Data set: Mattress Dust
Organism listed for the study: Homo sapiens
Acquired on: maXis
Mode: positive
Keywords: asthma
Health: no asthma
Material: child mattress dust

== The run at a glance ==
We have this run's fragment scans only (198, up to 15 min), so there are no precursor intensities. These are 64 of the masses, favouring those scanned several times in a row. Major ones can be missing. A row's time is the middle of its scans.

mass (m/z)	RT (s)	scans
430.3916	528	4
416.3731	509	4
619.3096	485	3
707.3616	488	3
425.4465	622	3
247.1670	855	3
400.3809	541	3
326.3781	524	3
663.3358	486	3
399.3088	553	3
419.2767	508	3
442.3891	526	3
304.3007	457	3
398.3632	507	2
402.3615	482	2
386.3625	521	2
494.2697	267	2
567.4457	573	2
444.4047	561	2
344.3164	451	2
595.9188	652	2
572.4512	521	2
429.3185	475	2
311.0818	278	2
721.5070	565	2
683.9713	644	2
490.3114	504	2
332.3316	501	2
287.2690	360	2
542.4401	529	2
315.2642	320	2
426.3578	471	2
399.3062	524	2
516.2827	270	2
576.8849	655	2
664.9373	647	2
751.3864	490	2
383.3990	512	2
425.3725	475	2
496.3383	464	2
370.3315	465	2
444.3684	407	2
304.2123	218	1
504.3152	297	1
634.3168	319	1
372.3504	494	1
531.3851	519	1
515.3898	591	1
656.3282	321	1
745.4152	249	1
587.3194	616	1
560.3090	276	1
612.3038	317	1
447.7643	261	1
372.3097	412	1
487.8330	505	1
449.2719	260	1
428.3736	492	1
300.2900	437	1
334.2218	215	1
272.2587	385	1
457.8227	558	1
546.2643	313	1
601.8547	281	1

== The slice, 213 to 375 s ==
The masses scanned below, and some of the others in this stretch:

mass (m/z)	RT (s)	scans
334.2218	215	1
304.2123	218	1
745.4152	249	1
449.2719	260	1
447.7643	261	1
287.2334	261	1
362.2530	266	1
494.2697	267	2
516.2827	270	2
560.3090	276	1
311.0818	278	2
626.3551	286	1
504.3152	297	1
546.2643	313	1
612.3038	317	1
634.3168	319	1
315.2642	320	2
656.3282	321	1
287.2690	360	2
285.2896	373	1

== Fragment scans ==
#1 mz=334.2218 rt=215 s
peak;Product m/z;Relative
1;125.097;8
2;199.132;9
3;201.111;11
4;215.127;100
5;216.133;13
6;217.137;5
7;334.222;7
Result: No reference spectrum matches. Tentative formulas, best first: C16H32NO6+ 0.62.

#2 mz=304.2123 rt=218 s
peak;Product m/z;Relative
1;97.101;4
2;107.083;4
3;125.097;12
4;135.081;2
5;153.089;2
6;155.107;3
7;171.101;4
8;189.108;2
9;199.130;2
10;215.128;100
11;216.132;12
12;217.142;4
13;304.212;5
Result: Likely formula C15H30NO5 ([M]+, ion C15H30NO5+). Confidence 0.79.
Ranked candidates for C15H30NO5 [M]+: C[N+](C)(CCO)CCOC(=O)CCCCCCCC(=O)O (in silico) (18%); not listed (82%)

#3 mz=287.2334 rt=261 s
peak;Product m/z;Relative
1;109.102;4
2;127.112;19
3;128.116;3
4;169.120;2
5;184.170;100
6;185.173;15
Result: Fragments: 184.170 C11H22NO+, 127.112 C8H15O+, 109.102 C8H13+. Likely carboxymethyl-dimethyl-[3-(octanoylamino)propyl]azanium, CCCCCCCC(=O)NCCC[N+](C)(C)CC(=O)[O-] (C15H30N2O3, [M+H]+). Confidence 0.82.
Ranked candidates for C15H30N2O3 [M+H]+: carboxymethyl-dimethyl-[3-(octanoylamino)propyl]azanium, CCCCCCCC(=O)NCCC[N+](C)(C)CC(=O)[O-] (82%); not listed (18%)

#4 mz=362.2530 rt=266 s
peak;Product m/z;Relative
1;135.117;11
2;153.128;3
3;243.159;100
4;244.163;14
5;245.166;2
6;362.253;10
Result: Ion formula probably C18H36NO6+. This ion alone may not settle the call. Confidence 0.67.

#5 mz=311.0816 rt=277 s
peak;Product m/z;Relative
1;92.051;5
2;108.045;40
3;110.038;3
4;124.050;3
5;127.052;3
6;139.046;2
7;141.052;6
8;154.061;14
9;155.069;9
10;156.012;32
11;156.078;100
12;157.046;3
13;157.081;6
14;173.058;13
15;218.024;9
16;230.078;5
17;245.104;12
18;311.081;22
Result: Likely Sulfadimethoxine, COc1cc(NS(=O)(=O)c2ccc(N)cc2)nc(OC)n1 (C12H14N4O4S, [M+H]+). Confidence 0.78. Likely class: Benzene and substituted derivatives.
Ranked candidates for C12H14N4O4S [M+H]+: Sulfadimethoxine, COc1cc(NS(=O)(=O)c2ccc(N)cc2)nc(OC)n1 (78%); sulphamoprine, COc1cc(OC)nc(NS(=O)(=O)c2ccc(N)cc2)n1 (9%); Sulfadoxine, COc1ncnc(NS(=O)(=O)c2ccc(N)cc2)c1OC (5%); not listed (8%)

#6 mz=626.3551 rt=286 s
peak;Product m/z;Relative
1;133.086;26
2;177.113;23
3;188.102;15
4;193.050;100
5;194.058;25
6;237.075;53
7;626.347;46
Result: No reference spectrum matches. Tentative formulas, best first: C32H52NO11+ 0.13.

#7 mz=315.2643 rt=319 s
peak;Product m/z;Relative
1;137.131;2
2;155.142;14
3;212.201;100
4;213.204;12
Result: Tentatively 2-[3-(decanoylamino)propyl-dimethylazaniumyl]acetate, CCCCCCCCCC(=O)NCCC[N+](C)(C)CC(=O)[O-] (C17H34N2O3, [M+H]+). Confidence 0.54.
Ranked candidates for C17H34N2O3 [M+H]+: 2-[3-(decanoylamino)propyl-dimethylazaniumyl]acetate, CCCCCCCCCC(=O)NCCC[N+](C)(C)CC(=O)[O-] (54%); not listed (46%)

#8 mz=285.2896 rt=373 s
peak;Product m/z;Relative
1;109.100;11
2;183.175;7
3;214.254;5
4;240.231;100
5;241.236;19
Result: Tentatively N-[3-(Dimethylamino)propyl]dodecanamide, CCCCCCCCCCCC(=O)NCCCN(C)C or a related isomer (C17H36N2O, [M+H]+). Confidence 0.53.
Ranked candidates for C17H36N2O [M+H]+: N-[3-(Dimethylamino)propyl]dodecanamide, CCCCCCCCCCCC(=O)NCCCN(C)C (38%); N-[2-(dimethylamino)ethyl]tridecanamide, CCCCCCCCCCCCC(=O)NCCN(C)C (23%); N-[3-(ethylamino)propyl]dodecanamide, CCCCCCCCCCCC(=O)NCCCNCC (8%); not listed (31%)

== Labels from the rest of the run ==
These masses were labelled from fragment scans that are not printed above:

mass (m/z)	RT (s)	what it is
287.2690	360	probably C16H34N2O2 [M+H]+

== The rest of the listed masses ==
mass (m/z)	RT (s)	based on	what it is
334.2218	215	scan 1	no label
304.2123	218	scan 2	probably C15H30NO5 [M]+
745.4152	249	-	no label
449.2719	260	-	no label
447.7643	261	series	likely a PEG-type polymer or detergent, one of a series 44.026 Da apart in neutral mass
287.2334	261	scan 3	likely carboxymethyl-dimethyl-[3-(octanoylamino)propyl]azanium, C15H30N2O3 [M+H]+, usually a lab contaminant
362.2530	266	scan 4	tentatively C18H36NO6+
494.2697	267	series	likely a PEG-type polymer or detergent, one of a series 44.026 Da apart in neutral mass
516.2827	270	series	likely a PEG-type polymer or detergent, one of a series 44.026 Da apart in neutral mass
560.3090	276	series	likely a PEG-type polymer or detergent, one of a series 44.026 Da apart in neutral mass
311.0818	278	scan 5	likely Sulfadimethoxine, C12H14N4O4S [M+H]+, often an added standard
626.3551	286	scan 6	no label
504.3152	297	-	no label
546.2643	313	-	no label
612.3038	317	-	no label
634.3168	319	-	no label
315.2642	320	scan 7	tentatively 2-[3-(decanoylamino)propyl-dimethylazaniumyl]acetate, C17H34N2O3 [M+H]+, usually a lab contaminant
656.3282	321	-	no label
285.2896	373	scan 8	tentatively N-[3-(Dimethylamino)propyl]dodecanamide or an isomer, C17H36N2O [M+H]+, usually a lab contaminant